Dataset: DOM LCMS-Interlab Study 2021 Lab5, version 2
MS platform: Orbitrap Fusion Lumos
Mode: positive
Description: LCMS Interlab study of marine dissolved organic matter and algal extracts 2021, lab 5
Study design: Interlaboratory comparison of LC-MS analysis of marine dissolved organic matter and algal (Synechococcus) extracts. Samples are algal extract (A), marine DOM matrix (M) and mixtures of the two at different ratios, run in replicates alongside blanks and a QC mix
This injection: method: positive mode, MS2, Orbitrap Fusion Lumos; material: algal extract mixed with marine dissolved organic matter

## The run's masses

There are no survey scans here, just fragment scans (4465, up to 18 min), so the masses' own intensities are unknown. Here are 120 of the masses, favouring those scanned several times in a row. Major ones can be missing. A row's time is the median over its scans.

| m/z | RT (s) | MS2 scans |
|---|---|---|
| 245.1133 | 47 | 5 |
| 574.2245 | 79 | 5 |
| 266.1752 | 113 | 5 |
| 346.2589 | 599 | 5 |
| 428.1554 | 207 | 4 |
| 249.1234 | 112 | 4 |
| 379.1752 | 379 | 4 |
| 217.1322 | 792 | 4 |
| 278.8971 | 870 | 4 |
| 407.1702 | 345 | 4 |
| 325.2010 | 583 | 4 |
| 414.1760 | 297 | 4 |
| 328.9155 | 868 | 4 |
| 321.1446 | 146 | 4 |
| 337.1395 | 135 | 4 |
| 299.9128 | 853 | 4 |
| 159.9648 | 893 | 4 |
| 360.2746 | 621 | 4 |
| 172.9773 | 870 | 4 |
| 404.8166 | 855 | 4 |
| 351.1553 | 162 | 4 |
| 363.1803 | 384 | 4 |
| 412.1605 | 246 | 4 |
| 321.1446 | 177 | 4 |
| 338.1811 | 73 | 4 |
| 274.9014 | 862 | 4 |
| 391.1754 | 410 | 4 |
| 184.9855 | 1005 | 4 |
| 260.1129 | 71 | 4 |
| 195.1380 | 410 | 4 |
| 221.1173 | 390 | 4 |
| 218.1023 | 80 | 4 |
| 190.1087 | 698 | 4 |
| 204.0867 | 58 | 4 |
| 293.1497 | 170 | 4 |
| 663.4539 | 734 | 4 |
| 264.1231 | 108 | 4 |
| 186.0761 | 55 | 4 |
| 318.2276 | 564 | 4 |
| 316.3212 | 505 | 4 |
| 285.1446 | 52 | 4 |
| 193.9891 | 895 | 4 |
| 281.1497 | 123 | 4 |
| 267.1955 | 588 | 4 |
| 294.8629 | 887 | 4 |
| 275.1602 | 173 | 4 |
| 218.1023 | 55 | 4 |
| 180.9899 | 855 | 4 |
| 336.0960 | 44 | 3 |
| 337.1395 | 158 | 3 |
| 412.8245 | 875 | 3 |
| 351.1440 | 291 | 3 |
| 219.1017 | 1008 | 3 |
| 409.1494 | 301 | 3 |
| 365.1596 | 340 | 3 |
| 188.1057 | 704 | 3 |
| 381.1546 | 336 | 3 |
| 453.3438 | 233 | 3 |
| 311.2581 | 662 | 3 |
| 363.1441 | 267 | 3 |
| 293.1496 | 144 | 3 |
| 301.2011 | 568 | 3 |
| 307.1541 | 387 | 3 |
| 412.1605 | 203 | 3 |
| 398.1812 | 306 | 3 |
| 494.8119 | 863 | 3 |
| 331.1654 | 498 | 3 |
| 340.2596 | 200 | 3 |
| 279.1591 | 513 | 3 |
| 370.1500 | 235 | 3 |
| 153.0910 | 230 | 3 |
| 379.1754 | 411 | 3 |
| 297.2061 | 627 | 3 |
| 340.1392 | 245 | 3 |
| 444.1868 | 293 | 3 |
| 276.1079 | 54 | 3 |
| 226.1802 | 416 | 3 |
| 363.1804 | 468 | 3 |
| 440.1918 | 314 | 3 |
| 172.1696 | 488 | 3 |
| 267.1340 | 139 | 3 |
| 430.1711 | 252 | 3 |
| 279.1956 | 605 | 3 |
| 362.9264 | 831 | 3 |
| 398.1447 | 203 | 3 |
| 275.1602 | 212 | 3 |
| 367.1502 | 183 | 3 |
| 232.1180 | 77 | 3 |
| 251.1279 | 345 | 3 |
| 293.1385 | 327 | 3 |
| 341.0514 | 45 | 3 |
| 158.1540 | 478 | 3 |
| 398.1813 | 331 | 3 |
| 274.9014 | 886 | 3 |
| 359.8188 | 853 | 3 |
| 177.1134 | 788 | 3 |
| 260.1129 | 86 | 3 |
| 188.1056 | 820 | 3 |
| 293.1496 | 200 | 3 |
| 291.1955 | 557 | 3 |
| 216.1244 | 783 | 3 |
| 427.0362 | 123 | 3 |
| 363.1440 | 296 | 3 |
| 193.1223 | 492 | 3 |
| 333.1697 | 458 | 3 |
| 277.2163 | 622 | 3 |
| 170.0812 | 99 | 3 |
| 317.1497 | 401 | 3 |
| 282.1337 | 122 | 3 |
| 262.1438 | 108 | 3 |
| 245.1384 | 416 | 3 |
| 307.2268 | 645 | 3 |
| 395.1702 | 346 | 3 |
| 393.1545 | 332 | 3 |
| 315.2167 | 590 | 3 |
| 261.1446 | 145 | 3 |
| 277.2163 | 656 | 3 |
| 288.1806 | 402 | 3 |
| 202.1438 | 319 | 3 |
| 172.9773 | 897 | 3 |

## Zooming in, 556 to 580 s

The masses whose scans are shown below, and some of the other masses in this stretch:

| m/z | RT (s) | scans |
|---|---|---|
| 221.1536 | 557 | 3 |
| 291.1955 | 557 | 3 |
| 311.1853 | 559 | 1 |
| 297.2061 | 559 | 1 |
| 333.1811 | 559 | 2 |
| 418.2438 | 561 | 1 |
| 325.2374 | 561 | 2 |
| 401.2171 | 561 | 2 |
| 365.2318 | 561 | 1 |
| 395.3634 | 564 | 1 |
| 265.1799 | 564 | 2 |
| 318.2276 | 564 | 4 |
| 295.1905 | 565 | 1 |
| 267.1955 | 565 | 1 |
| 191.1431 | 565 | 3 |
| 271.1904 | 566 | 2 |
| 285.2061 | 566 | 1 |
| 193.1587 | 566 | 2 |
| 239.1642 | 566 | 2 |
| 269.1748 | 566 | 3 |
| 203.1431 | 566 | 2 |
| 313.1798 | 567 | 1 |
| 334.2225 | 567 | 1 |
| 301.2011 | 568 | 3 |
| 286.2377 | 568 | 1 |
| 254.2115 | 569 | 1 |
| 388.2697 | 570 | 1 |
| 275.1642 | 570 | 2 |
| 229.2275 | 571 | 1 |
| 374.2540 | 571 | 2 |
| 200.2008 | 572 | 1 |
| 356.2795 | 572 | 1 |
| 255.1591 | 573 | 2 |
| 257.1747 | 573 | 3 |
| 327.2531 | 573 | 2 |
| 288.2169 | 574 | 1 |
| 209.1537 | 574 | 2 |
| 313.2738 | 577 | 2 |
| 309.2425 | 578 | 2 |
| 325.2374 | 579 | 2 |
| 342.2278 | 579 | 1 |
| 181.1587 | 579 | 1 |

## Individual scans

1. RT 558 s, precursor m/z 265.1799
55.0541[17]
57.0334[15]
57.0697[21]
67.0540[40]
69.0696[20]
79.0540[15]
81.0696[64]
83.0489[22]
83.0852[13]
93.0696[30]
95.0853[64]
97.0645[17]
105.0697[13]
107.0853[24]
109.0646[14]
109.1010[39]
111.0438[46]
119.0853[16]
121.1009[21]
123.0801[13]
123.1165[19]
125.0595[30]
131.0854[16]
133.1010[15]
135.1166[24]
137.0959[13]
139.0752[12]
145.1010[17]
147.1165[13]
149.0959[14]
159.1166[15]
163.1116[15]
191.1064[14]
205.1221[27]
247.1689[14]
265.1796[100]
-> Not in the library, but it fragments like b-Caryophyllene oxide (C=C1CCC2OC2(C)CCC2C1CC2(C)C) offset by +43.9898 = +CO2. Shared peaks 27, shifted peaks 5. That gives C16H24O3 ([M+H]+). Reads as a carboxyl group added. The link is tentative.
Fragment ions:
m/z 265.1796 precursor
m/z 247.1689 C16H23O2+ (H2O lost)
m/z 205.1221 C13H17O2+ (C3H8O lost)
m/z 191.1064 C12H15O2+ (C4H10O lost)
m/z 159.1166 C12H15+
m/z 147.1165 C11H15+
m/z 145.1010 C11H13+
m/z 139.0752 C8H11O2+
m/z 137.0959 C9H13O+
m/z 135.1166 C10H15+
m/z 133.1010 C10H13+
m/z 131.0854 C10H11+
m/z 125.0595 C7H9O2+
m/z 123.1165 C9H15+
m/z 123.0801 C8H11O+
m/z 121.1009 C9H13+
m/z 119.0853 C9H11+
m/z 111.0438 C6H7O2+
m/z 109.1010 C8H13+
m/z 109.0646 C7H9O+
m/z 107.0853 C8H11+
m/z 105.0697 C8H9+
m/z 97.0645 C6H9O+
m/z 95.0853 C7H11+
m/z 93.0696 C7H9+
m/z 83.0852 C6H11+
m/z 83.0489 C5H7O+
m/z 81.0696 C6H9+
m/z 79.0540 C6H7+
m/z 69.0696 C5H9+
m/z 67.0540 C5H7+
m/z 57.0697 C4H9+
m/z 55.0541 C4H7+

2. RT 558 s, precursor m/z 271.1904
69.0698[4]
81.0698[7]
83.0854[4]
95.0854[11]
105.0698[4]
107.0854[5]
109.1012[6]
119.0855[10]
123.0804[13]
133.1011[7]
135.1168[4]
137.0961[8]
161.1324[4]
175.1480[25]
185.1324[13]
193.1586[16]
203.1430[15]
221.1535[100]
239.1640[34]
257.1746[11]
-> Tentatively the lipid FA 14:2;O2 methyl ester (C15H26O4, [M+H]+). Confidence 0.53.
Fragment ions:
m/z 257.1746 C14H25O4+ (CH2 lost)
m/z 239.1640 C14H23O3+ (CH4O lost)
m/z 221.1535 C14H21O2+
m/z 203.1430 C14H19O+
m/z 193.1586 C13H21O+ (C2H6O3 lost)
m/z 185.1324 C14H17+
m/z 175.1480 C13H19+
m/z 161.1324 C12H17+
m/z 137.0961 C9H13O+
m/z 135.1168 C10H15+
m/z 133.1011 C10H13+
m/z 123.0804 C8H11O+
m/z 119.0855 C9H11+
m/z 109.1012 C8H13+
m/z 107.0854 C8H11+
m/z 105.0698 C8H9+
m/z 95.0854 C7H11+
m/z 83.0854 C6H11+
m/z 81.0698 C6H9+
m/z 69.0698 C5H9+

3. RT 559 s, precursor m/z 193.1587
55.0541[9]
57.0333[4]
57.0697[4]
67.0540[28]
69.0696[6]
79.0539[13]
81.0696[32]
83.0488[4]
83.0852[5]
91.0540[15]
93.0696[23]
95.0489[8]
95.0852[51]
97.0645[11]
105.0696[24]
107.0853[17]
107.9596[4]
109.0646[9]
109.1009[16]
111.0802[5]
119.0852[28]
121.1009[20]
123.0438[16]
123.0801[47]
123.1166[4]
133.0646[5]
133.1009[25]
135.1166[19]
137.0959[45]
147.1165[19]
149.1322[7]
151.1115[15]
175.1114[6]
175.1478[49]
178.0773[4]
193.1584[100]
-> The ion is C13H21O+. Confidence 1.00.
Fragment ions:
m/z 193.1584 precursor
m/z 175.1478 C13H19+ (H2O lost)
m/z 151.1115 C10H15O+ (C3H6 lost)
m/z 149.1322 C11H17+ (C2H4O lost)
m/z 147.1165 C11H15+ (C2H6O lost)
m/z 137.0959 C9H13O+ (C4H8 lost)
m/z 135.1166 C10H15+ (C3H6O lost)
m/z 133.1009 C10H13+ (C3H8O lost)
m/z 123.1166 C9H15+ (C4H6O lost)
m/z 123.0801 C8H11O+ (C5H10 lost)
m/z 121.1009 C9H13+ (C4H8O lost)
m/z 119.0852 C9H11+ (C4H10O lost)
m/z 111.0802 C7H11O+ (C6H10 lost)
m/z 109.1009 C8H13+ (C5H8O lost)
m/z 109.0646 C7H9O+ (C6H12 lost)
m/z 107.0853 C8H11+ (C5H10O lost)
m/z 105.0696 C8H9+ (C5H12O lost)
m/z 97.0645 C6H9O+ (C7H12 lost)
m/z 95.0852 C7H11+ (C6H10O lost)
m/z 95.0489 C6H7O+ (C7H14 lost)
m/z 93.0696 C7H9+
m/z 91.0540 C7H7+
m/z 83.0852 C6H11+
m/z 83.0488 C5H7O+
m/z 81.0696 C6H9+
m/z 79.0539 C6H7+
m/z 69.0696 C5H9+
m/z 67.0540 C5H7+
m/z 57.0697 C4H9+
m/z 57.0333 C3H5O+
m/z 55.0541 C4H7+

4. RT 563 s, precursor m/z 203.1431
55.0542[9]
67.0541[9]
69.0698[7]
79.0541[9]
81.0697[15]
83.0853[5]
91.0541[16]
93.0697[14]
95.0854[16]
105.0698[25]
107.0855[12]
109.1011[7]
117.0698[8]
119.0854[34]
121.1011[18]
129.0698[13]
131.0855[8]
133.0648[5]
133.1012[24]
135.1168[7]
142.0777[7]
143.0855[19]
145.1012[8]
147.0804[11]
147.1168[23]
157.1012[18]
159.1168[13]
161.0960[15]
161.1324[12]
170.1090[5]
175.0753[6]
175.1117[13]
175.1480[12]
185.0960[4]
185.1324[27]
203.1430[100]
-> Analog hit: 8a-methyl-3,5-dimethylidene-dodecahydronaphtho[2,3-b]furan-2-one | C=C1C(=O)OC2CC3(C)CCCC(=C)C3CC12 | [M+H-H2O]+ | delta -12.0000 | -C. 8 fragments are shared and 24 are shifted. That gives C14H19O+. The formula is firmer than the structure.
Fragment ions:
m/z 203.1430 precursor
m/z 185.1324 C14H17+ (H2O lost)
m/z 175.1480 C13H19+ (CO lost)
m/z 175.1117 C12H15O+ (C2H4 lost)
m/z 170.1090 C13H14+•
m/z 161.1324 C12H17+ (C2H2O lost)
m/z 161.0960 C11H13O+ (C3H6 lost)
m/z 159.1168 C12H15+ (C2H4O lost)
m/z 157.1012 C12H13+ (C2H6O lost)
m/z 147.1168 C11H15+ (C3H4O lost)
m/z 147.0804 C10H11O+ (C4H8 lost)
m/z 145.1012 C11H13+ (C3H6O lost)
m/z 143.0855 C11H11+ (C3H8O lost)
m/z 142.0777 C11H10+•
m/z 133.1012 C10H13+ (C4H6O lost)
m/z 133.0648 C9H9O+ (C5H10 lost)
m/z 131.0855 C10H11+ (C4H8O lost)
m/z 129.0698 C10H9+ (C4H10O lost)
m/z 121.1011 C9H13+ (C5H6O lost)
m/z 119.0854 C9H11+ (C5H8O lost)
m/z 117.0698 C9H9+ (C5H10O lost)
m/z 107.0855 C8H11+ (C6H8O lost)
m/z 105.0698 C8H9+ (C6H10O lost)
m/z 95.0854 C7H11+
m/z 93.0697 C7H9+
m/z 91.0541 C7H7+
m/z 83.0853 C6H11+
m/z 81.0697 C6H9+
m/z 79.0541 C6H7+
m/z 69.0698 C5H9+
m/z 67.0541 C5H7+
m/z 55.0542 C4H7+

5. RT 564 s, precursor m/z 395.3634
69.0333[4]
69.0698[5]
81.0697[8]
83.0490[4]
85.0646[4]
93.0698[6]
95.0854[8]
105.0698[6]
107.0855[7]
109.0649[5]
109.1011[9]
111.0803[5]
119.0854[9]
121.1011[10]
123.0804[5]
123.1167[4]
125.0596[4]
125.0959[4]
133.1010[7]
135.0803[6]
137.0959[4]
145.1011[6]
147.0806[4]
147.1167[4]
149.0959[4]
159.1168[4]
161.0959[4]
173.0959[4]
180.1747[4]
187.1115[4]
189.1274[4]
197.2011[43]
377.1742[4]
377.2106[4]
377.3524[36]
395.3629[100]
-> Tentative composition C24H47N2O2+. Confidence 0.87.
Fragment ions:
m/z 395.3629 precursor
m/z 377.3524 C24H45N2O+ (H2O lost)
m/z 197.2011 C12H25N2+
m/z 189.1274 C13H17O+
m/z 187.1115 C13H15O+
m/z 180.1747 C12H22N+
m/z 173.0959 C12H13O+
m/z 161.0959 C11H13O+
m/z 159.1168 C12H15+
m/z 149.0959 C10H13O+
m/z 147.1167 C11H15+
m/z 147.0806 C10H11O+
m/z 145.1011 C11H13+
m/z 137.0959 C9H13O+
m/z 135.0803 C9H11O+
m/z 133.1010 C10H13+
m/z 125.0959 C8H13O+
m/z 125.0596 C7H9O2+
m/z 123.1167 C9H15+
m/z 123.0804 C8H11O+
m/z 121.1011 C9H13+
m/z 119.0854 C9H11+
m/z 111.0803 C7H11O+
m/z 109.1011 C8H13+
m/z 109.0649 C7H9O+
m/z 107.0855 C8H11+
m/z 105.0698 C8H9+
m/z 95.0854 C7H11+
m/z 93.0698 C7H9+
m/z 85.0646 C5H9O+
m/z 83.0490 C5H7O+
m/z 81.0697 C6H9+
m/z 69.0698 C5H9+
m/z 69.0333 C4H5O+

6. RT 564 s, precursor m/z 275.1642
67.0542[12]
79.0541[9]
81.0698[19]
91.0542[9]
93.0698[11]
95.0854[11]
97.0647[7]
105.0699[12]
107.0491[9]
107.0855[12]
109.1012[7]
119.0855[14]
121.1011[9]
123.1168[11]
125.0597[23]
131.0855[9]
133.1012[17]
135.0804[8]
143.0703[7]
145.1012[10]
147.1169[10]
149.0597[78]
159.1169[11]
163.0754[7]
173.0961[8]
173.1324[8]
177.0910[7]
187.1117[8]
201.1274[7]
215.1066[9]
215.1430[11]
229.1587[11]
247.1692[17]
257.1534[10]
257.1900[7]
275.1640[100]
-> The ion is C17H23O3+. Confidence 1.00.
Fragment ions:
m/z 275.1640 precursor
m/z 257.1534 C17H21O2+ (H2O lost)
m/z 247.1692 C16H23O2+ (CO lost)
m/z 229.1587 C16H21O+ (CH2O2 lost)
m/z 215.1430 C15H19O+ (C2H4O2 lost)
m/z 215.1066 C14H15O2+ (C3H8O lost)
m/z 201.1274 C14H17O+ (C3H6O2 lost)
m/z 187.1117 C13H15O+ (C4H8O2 lost)
m/z 177.0910 C11H13O2+ (C6H10O lost)
m/z 173.1324 C13H17+
m/z 173.0961 C12H13O+
m/z 163.0754 C10H11O2+
m/z 159.1169 C12H15+
m/z 149.0597 C9H9O2+
m/z 147.1169 C11H15+
m/z 145.1012 C11H13+
m/z 143.0703 C7H11O3+
m/z 135.0804 C9H11O+
m/z 133.1012 C10H13+
m/z 131.0855 C10H11+
m/z 125.0597 C7H9O2+
m/z 123.1168 C9H15+
m/z 121.1011 C9H13+
m/z 119.0855 C9H11+
m/z 109.1012 C8H13+
m/z 107.0855 C8H11+
m/z 107.0491 C7H7O+
m/z 105.0699 C8H9+
m/z 97.0647 C6H9O+
m/z 95.0854 C7H11+
m/z 93.0698 C7H9+
m/z 91.0542 C7H7+
m/z 81.0698 C6H9+
m/z 79.0541 C6H7+
m/z 67.0542 C5H7+

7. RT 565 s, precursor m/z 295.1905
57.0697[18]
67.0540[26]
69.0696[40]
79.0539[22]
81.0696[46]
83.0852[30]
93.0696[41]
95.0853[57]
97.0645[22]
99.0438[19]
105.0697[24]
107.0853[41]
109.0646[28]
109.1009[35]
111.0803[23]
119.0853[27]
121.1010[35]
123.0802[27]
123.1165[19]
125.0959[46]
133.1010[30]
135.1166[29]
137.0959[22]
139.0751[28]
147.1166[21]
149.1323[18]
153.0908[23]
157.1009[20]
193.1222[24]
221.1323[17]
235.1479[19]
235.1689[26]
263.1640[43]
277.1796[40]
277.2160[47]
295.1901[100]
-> The ion is C17H27O4+. Confidence 0.99.
Fragment ions:
m/z 295.1901 precursor
m/z 277.1796 C17H25O3+ (H2O lost)
m/z 263.1640 C16H23O3+ (CH4O lost)
m/z 235.1689 C15H23O2+ (C2H4O2 lost)
m/z 193.1222 C12H17O2+
m/z 157.1009 C12H13+
m/z 153.0908 C9H13O2+
m/z 149.1323 C11H17+
m/z 147.1166 C11H15+
m/z 139.0751 C8H11O2+
m/z 137.0959 C9H13O+
m/z 135.1166 C10H15+
m/z 133.1010 C10H13+
m/z 125.0959 C8H13O+
m/z 123.1165 C9H15+
m/z 123.0802 C8H11O+
m/z 121.1010 C9H13+
m/z 119.0853 C9H11+
m/z 111.0803 C7H11O+
m/z 109.1009 C8H13+
m/z 109.0646 C7H9O+
m/z 107.0853 C8H11+
m/z 105.0697 C8H9+
m/z 99.0438 C5H7O2+
m/z 97.0645 C6H9O+
m/z 95.0853 C7H11+
m/z 93.0696 C7H9+
m/z 83.0852 C6H11+
m/z 81.0696 C6H9+
m/z 79.0539 C6H7+
m/z 69.0696 C5H9+
m/z 67.0540 C5H7+
m/z 57.0697 C4H9+

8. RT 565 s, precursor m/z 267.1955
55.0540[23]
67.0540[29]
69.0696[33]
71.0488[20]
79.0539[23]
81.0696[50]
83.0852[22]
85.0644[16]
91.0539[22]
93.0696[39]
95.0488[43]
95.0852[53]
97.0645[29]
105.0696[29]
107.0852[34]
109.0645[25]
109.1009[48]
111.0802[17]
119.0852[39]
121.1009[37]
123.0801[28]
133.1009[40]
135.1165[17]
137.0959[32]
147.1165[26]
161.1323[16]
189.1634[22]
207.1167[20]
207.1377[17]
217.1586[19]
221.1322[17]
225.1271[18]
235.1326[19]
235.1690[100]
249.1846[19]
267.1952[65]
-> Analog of b-Caryophyllene oxide (C=C1CCC2OC2(C)CCC2C1CC2(C)C); mass difference +46.0055, +CH2O2. (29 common, 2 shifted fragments) That gives C16H26O3 ([M+H]+). Treat the relationship as a lead only.
Fragment ions:
m/z 267.1952 precursor
m/z 249.1846 C16H25O2+ (H2O lost)
m/z 207.1377 C13H19O2+ (C3H8O lost)
m/z 161.1323 C12H17+
m/z 147.1165 C11H15+
m/z 137.0959 C9H13O+
m/z 135.1165 C10H15+
m/z 133.1009 C10H13+
m/z 123.0801 C8H11O+
m/z 121.1009 C9H13+
m/z 119.0852 C9H11+
m/z 111.0802 C7H11O+
m/z 109.1009 C8H13+
m/z 109.0645 C7H9O+
m/z 107.0852 C8H11+
m/z 105.0696 C8H9+
m/z 97.0645 C6H9O+
m/z 95.0852 C7H11+
m/z 95.0488 C6H7O+
m/z 93.0696 C7H9+
m/z 91.0539 C7H7+
m/z 85.0644 C5H9O+
m/z 83.0852 C6H11+
m/z 81.0696 C6H9+
m/z 79.0539 C6H7+
m/z 71.0488 C4H7O+
m/z 69.0696 C5H9+
m/z 67.0540 C5H7+
m/z 55.0540 C4H7+

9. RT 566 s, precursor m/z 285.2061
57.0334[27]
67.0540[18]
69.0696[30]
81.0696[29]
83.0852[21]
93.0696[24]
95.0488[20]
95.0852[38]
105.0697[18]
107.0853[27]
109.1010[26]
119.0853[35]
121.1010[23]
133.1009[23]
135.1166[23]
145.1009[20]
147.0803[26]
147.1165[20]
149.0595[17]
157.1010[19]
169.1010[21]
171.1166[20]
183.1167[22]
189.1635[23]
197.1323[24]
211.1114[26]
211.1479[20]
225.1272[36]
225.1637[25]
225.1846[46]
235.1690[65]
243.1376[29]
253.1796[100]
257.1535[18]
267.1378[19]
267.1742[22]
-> C16H29O4+; most likely C16H28O4 as [M+H]+. No structure assigned. Confidence 0.80.
Fragment ions:
m/z 253.1796 C15H25O3+ (CH4O lost)
m/z 235.1690 C15H23O2+
m/z 225.1846 C14H25O2+ (C2H4O2 lost)
m/z 197.1323 C15H17+
m/z 189.1635 C14H21+
m/z 183.1167 C14H15+
m/z 171.1166 C13H15+
m/z 169.1010 C13H13+
m/z 149.0595 C9H9O2+
m/z 147.1165 C11H15+
m/z 147.0803 C10H11O+
m/z 145.1009 C11H13+
m/z 135.1166 C10H15+
m/z 133.1009 C10H13+
m/z 121.1010 C9H13+
m/z 119.0853 C9H11+
m/z 109.1010 C8H13+
m/z 107.0853 C8H11+
m/z 105.0697 C8H9+
m/z 95.0852 C7H11+
m/z 95.0488 C6H7O+
m/z 93.0696 C7H9+
m/z 83.0852 C6H11+
m/z 81.0696 C6H9+
m/z 69.0696 C5H9+
m/z 67.0540 C5H7+
m/z 57.0334 C3H5O+

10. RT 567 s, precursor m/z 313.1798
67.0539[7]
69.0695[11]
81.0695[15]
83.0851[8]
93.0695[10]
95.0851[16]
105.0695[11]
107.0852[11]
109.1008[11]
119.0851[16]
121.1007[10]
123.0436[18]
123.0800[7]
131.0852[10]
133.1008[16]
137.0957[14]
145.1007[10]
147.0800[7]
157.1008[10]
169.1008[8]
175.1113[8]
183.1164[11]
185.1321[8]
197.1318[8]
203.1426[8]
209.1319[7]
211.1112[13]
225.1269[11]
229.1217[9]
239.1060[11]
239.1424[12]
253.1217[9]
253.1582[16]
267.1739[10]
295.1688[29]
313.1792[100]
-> The ion is C20H25O3+. Confidence 1.00.
Fragment ions:
m/z 313.1792 precursor
m/z 295.1688 C20H23O2+ (H2O lost)
m/z 267.1739 C19H23O+ (CH2O2 lost)
m/z 253.1582 C18H21O+ (C2H4O2 lost)
m/z 253.1217 C17H17O2+ (C3H8O lost)
m/z 239.1424 C17H19O+ (C3H6O2 lost)
m/z 239.1060 C16H15O2+ (C4H10O lost)
m/z 229.1217 C15H17O2+ (C5H8O lost)
m/z 225.1269 C16H17O+ (C4H8O2 lost)
m/z 211.1112 C15H15O+
m/z 209.1319 C16H17+
m/z 203.1426 C14H19O+
m/z 197.1318 C15H17+
m/z 185.1321 C14H17+
m/z 183.1164 C14H15+
m/z 175.1113 C12H15O+
m/z 169.1008 C13H13+
m/z 157.1008 C12H13+
m/z 147.0800 C10H11O+
m/z 145.1007 C11H13+
m/z 137.0957 C9H13O+
m/z 133.1008 C10H13+
m/z 131.0852 C10H11+
m/z 123.0800 C8H11O+
m/z 123.0436 C7H7O2+
m/z 121.1007 C9H13+
m/z 119.0851 C9H11+
m/z 109.1008 C8H13+
m/z 107.0852 C8H11+
m/z 105.0695 C8H9+
m/z 95.0851 C7H11+
m/z 93.0695 C7H9+
m/z 83.0851 C6H11+
m/z 81.0695 C6H9+
m/z 69.0695 C5H9+
m/z 67.0539 C5H7+

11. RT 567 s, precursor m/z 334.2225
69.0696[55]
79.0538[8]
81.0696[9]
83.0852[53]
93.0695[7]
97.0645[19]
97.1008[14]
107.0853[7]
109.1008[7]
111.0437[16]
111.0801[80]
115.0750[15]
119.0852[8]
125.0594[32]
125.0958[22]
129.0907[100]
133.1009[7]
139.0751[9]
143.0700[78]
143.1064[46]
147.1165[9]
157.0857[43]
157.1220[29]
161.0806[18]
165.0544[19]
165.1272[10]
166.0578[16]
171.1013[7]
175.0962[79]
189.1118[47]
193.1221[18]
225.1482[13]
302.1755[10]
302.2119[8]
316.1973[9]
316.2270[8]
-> C16H32NO6+; most likely C16H28O6 as [M+NH4]+. No structure assigned. Confidence 0.96.
Fragment ions:
m/z 225.1482 C13H21O3+
m/z 189.1118 C9H17O4+
m/z 175.0962 C8H15O4+
m/z 171.1013 C9H15O3+
m/z 165.1272 C11H17O+
m/z 165.0544 C9H9O3+
m/z 161.0806 C7H13O4+
m/z 157.1220 C9H17O2+
m/z 157.0857 C8H13O3+
m/z 147.1165 C11H15+
m/z 143.1064 C8H15O2+
m/z 143.0700 C7H11O3+
m/z 139.0751 C8H11O2+
m/z 133.1009 C10H13+
m/z 129.0907 C7H13O2+
m/z 125.0958 C8H13O+
m/z 125.0594 C7H9O2+
m/z 119.0852 C9H11+
m/z 115.0750 C6H11O2+
m/z 111.0801 C7H11O+
m/z 111.0437 C6H7O2+
m/z 109.1008 C8H13+
m/z 107.0853 C8H11+
m/z 97.1008 C7H13+
m/z 97.0645 C6H9O+
m/z 93.0695 C7H9+
m/z 83.0852 C6H11+
m/z 81.0696 C6H9+
m/z 79.0538 C6H7+
m/z 69.0696 C5H9+

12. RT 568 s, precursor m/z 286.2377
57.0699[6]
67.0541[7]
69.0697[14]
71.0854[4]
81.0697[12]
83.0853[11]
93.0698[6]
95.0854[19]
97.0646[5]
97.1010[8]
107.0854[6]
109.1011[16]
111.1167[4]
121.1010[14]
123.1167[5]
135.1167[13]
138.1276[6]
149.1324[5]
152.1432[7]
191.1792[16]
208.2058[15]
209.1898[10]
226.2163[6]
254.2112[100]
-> C16H32NO3+; most likely C16H31NO3 as [M+H]+. No structure assigned. Confidence 0.98.
Fragment ions:
m/z 254.2112 C15H28NO2+ (CH4O lost)
m/z 226.2163 C14H28NO+ (C2H4O2 lost)
m/z 209.1898 C14H25O+ (C2H7NO2 lost)
m/z 208.2058 C14H26N+ (C2H6O3 lost)
m/z 191.1792 C14H23+
m/z 152.1432 C10H18N+
m/z 149.1324 C11H17+
m/z 138.1276 C9H16N+
m/z 135.1167 C10H15+
m/z 123.1167 C9H15+
m/z 121.1010 C9H13+
m/z 111.1167 C8H15+
m/z 109.1011 C8H13+
m/z 107.0854 C8H11+
m/z 97.1010 C7H13+
m/z 97.0646 C6H9O+
m/z 95.0854 C7H11+
m/z 93.0698 C7H9+
m/z 83.0853 C6H11+
m/z 81.0697 C6H9+
m/z 71.0854 C5H11+
m/z 69.0697 C5H9+
m/z 67.0541 C5H7+
m/z 57.0699 C4H9+

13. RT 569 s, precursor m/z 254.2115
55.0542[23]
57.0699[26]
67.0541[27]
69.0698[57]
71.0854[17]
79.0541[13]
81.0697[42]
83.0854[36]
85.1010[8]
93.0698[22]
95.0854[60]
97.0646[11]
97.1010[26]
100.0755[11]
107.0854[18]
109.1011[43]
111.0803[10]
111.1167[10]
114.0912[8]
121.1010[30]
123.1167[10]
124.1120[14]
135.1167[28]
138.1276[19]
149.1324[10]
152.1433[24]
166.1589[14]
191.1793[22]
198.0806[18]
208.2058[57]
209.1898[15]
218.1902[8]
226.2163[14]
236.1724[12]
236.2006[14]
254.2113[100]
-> The ion is C15H28NO2+. Confidence 0.99.
Fragment ions:
m/z 254.2113 precursor
m/z 236.2006 C15H26NO+ (H2O lost)
m/z 226.2163 C14H28NO+ (CO lost)
m/z 218.1902 C15H24N+ (2 H2O lost)
m/z 209.1898 C14H25O+ (CH3NO lost)
m/z 208.2058 C14H26N+ (CH2O2 lost)
m/z 191.1793 C14H23+ (CH5NO2 lost)
m/z 166.1589 C11H20N+ (C4H8O2 lost)
m/z 152.1433 C10H18N+
m/z 149.1324 C11H17+
m/z 138.1276 C9H16N+
m/z 135.1167 C10H15+
m/z 124.1120 C8H14N+
m/z 123.1167 C9H15+
m/z 121.1010 C9H13+
m/z 114.0912 C6H12NO+
m/z 111.1167 C8H15+
m/z 111.0803 C7H11O+
m/z 109.1011 C8H13+
m/z 107.0854 C8H11+
m/z 100.0755 C5H10NO+
m/z 97.1010 C7H13+
m/z 97.0646 C6H9O+
m/z 95.0854 C7H11+
m/z 93.0698 C7H9+
m/z 85.1010 C6H13+
m/z 83.0854 C6H11+
m/z 81.0697 C6H9+
m/z 79.0541 C6H7+
m/z 71.0854 C5H11+
m/z 69.0698 C5H9+
m/z 67.0541 C5H7+
m/z 57.0699 C4H9+
m/z 55.0542 C4H7+

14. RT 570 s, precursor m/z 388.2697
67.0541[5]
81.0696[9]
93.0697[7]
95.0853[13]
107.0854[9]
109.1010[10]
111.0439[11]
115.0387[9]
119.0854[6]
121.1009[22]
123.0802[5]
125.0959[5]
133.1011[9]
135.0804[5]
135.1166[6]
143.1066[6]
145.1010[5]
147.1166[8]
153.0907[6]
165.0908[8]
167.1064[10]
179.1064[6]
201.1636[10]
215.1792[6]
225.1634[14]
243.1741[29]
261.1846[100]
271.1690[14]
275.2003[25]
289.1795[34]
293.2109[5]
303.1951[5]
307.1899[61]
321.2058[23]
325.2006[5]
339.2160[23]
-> C20H38NO6+; most likely C20H34O6 as [M+NH4]+. No structure assigned. Confidence 0.98.
Fragment ions:
m/z 339.2160 C19H31O5+
m/z 325.2006 C18H29O5+
m/z 321.2058 C19H29O4+
m/z 307.1899 C18H27O4+
m/z 303.1951 C19H27O3+
m/z 293.2109 C18H29O3+
m/z 289.1795 C18H25O3+
m/z 275.2003 C18H27O2+
m/z 271.1690 C18H23O2+
m/z 261.1846 C17H25O2+
m/z 243.1741 C17H23O+
m/z 225.1634 C17H21+
m/z 201.1636 C15H21+
m/z 179.1064 C11H15O2+
m/z 167.1064 C10H15O2+
m/z 165.0908 C10H13O2+
m/z 153.0907 C9H13O2+
m/z 147.1166 C11H15+
m/z 145.1010 C11H13+
m/z 143.1066 C8H15O2+
m/z 135.1166 C10H15+
m/z 135.0804 C9H11O+
m/z 133.1011 C10H13+
m/z 125.0959 C8H13O+
m/z 123.0802 C8H11O+
m/z 121.1009 C9H13+
m/z 119.0854 C9H11+
m/z 115.0387 C5H7O3+
m/z 111.0439 C6H7O2+
m/z 109.1010 C8H13+
m/z 107.0854 C8H11+
m/z 95.0853 C7H11+
m/z 93.0697 C7H9+
m/z 81.0696 C6H9+
m/z 67.0541 C5H7+

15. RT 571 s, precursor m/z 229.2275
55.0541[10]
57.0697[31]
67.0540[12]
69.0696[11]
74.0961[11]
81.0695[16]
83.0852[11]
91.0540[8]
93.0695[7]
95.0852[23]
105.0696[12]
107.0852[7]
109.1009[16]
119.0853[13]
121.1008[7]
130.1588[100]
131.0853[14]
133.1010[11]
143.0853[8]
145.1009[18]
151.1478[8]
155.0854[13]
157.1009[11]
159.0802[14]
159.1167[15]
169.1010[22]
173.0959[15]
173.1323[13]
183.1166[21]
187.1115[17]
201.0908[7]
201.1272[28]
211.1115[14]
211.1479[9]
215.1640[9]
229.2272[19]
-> C13H29N2O+; most likely C13H28N2O as [M+H]+. No structure assigned. Confidence 0.99.
Fragment ions:
m/z 229.2272 precursor
m/z 151.1478 C11H19+
m/z 130.1588 C8H20N+ (C5H9NO lost)
m/z 121.1008 C9H13+
m/z 119.0853 C9H11+
m/z 109.1009 C8H13+
m/z 107.0852 C8H11+
m/z 105.0696 C8H9+
m/z 95.0852 C7H11+
m/z 93.0695 C7H9+
m/z 91.0540 C7H7+
m/z 83.0852 C6H11+
m/z 81.0695 C6H9+
m/z 74.0961 C4H12N+
m/z 69.0696 C5H9+
m/z 67.0540 C5H7+
m/z 57.0697 C4H9+
m/z 55.0541 C4H7+

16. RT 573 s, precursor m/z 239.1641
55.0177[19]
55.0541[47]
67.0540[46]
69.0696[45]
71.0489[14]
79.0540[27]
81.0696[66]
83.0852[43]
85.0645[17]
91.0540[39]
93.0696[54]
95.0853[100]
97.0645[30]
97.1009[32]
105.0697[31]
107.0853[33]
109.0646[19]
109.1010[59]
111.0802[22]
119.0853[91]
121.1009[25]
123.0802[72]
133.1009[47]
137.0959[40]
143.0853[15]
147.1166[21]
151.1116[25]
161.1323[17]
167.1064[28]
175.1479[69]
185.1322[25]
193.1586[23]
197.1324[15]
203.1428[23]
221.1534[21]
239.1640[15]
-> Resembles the [M+H-H2O]+ spectrum of FA 13:1;O2 (m/z 227.1642); the precursor differs by +C. (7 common, 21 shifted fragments) That gives C14H23O3+. The scaffold is a hypothesis.
Fragment ions:
m/z 239.1640 precursor
m/z 193.1586 C13H21O+ (CH2O2 lost)
m/z 175.1479 C13H19+ (CH2O2 + H2O lost)
m/z 151.1116 C10H15O+ (C4H8O2 lost)
m/z 147.1166 C11H15+ (C3H8O3 lost)
m/z 137.0959 C9H13O+
m/z 133.1009 C10H13+
m/z 123.0802 C8H11O+
m/z 121.1009 C9H13+
m/z 119.0853 C9H11+
m/z 111.0802 C7H11O+
m/z 109.1010 C8H13+
m/z 109.0646 C7H9O+
m/z 107.0853 C8H11+
m/z 105.0697 C8H9+
m/z 97.1009 C7H13+
m/z 97.0645 C6H9O+
m/z 95.0853 C7H11+
m/z 93.0696 C7H9+
m/z 91.0540 C7H7+
m/z 85.0645 C5H9O+
m/z 83.0852 C6H11+
m/z 81.0696 C6H9+
m/z 79.0540 C6H7+
m/z 71.0489 C4H7O+
m/z 69.0696 C5H9+
m/z 67.0540 C5H7+
m/z 55.0541 C4H7+
m/z 55.0177 C3H3O+

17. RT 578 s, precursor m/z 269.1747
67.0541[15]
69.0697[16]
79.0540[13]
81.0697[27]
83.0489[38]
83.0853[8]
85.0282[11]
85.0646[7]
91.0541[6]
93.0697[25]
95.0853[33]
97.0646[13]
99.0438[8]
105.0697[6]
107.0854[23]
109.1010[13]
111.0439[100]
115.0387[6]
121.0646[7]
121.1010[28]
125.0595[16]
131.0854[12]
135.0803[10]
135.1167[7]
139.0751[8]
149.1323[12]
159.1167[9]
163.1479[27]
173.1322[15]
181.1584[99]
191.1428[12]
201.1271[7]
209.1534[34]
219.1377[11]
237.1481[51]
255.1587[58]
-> The ion is C15H25O4+. Confidence 1.00.
Fragment ions:
m/z 255.1587 C14H23O4+ (CH2 lost)
m/z 237.1481 C14H21O3+ (CH4O lost)
m/z 219.1377 C14H19O2+
m/z 209.1534 C13H21O2+ (C2H4O2 lost)
m/z 201.1271 C14H17O+
m/z 191.1428 C13H19O+ (C2H6O3 lost)
m/z 181.1584 C12H21O+ (C3H4O3 lost)
m/z 173.1322 C13H17+
m/z 163.1479 C12H19+
m/z 159.1167 C12H15+
m/z 149.1323 C11H17+
m/z 139.0751 C8H11O2+
m/z 135.1167 C10H15+
m/z 135.0803 C9H11O+
m/z 131.0854 C10H11+
m/z 125.0595 C7H9O2+
m/z 121.1010 C9H13+
m/z 121.0646 C8H9O+
m/z 115.0387 C5H7O3+
m/z 111.0439 C6H7O2+
m/z 109.1010 C8H13+
m/z 107.0854 C8H11+
m/z 105.0697 C8H9+
m/z 99.0438 C5H7O2+
m/z 97.0646 C6H9O+
m/z 95.0853 C7H11+
m/z 93.0697 C7H9+
m/z 91.0541 C7H7+
m/z 85.0646 C5H9O+
m/z 85.0282 C4H5O2+
m/z 83.0853 C6H11+
m/z 83.0489 C5H7O+
m/z 81.0697 C6H9+
m/z 79.0540 C6H7+
m/z 69.0697 C5H9+
m/z 67.0541 C5H7+

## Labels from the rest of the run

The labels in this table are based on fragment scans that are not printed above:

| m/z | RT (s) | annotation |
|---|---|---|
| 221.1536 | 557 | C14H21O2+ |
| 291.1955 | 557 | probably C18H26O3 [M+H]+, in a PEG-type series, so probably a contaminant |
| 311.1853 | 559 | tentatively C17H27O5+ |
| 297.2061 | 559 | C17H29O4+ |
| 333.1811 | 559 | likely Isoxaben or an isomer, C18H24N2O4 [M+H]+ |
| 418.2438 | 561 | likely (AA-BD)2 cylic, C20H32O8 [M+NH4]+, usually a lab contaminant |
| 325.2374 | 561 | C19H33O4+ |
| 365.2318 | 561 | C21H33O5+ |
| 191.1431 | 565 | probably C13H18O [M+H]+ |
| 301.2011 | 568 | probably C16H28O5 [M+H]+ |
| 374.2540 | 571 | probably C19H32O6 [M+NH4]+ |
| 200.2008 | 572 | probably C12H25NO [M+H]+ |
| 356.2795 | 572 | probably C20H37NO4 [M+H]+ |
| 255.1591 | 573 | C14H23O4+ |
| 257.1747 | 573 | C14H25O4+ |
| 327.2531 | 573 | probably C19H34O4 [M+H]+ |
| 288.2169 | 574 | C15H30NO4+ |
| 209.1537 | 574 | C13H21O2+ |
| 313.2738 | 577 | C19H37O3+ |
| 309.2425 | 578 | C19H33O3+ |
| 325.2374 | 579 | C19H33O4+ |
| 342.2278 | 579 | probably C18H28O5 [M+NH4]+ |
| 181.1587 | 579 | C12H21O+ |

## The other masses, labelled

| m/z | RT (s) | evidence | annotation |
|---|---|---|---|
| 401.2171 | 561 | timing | probably [M+H]+ of the molecule that gives 418.2438 (likely (AA-BD)2 cylic), usually a lab contaminant |
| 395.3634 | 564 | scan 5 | tentatively C24H47N2O2+ |
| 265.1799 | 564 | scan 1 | probably C16H24O3 [M+H]+ |
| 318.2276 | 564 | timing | probably [M+NH4]+ of the molecule that gives 301.2011 (C16H28O5) |
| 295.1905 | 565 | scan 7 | C17H27O4+ |
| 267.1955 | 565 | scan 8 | probably C16H26O3 [M+H]+ |
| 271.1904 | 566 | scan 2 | tentatively FA 14:2;O2 methyl ester, C15H26O4 [M+H]+ |
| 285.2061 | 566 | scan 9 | probably C16H28O4 [M+H]+ |
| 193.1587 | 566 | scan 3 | C13H21O+ |
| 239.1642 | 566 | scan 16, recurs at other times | C14H23O3+ (perhaps background, or a peak's tail) |
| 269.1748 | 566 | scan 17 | C15H25O4+ |
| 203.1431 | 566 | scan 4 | C14H19O+, in a PEG-type series, so probably a contaminant |
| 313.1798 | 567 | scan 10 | C20H25O3+ |
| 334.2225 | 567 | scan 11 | probably C16H28O6 [M+NH4]+ |
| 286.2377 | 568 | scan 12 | probably C16H31NO3 [M+H]+ |
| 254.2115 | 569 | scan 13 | C15H28NO2+ |
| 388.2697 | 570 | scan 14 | probably C20H34O6 [M+NH4]+ |
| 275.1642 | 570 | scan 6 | C17H23O3+ |
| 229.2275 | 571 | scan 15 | probably C13H28N2O [M+H]+ |

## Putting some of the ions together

- At 561 s, 2 masses probably come from one molecule, likely (AA-BD)2 cylic (C20H32O8), usually a lab contaminant: 418.2438 [M+NH4]+ and 401.2171 [M+H]+.
- At 568 s, 2 masses probably come from one molecule, C16H28O5: 301.2011 [M+H]+ and 318.2276 [M+NH4]+.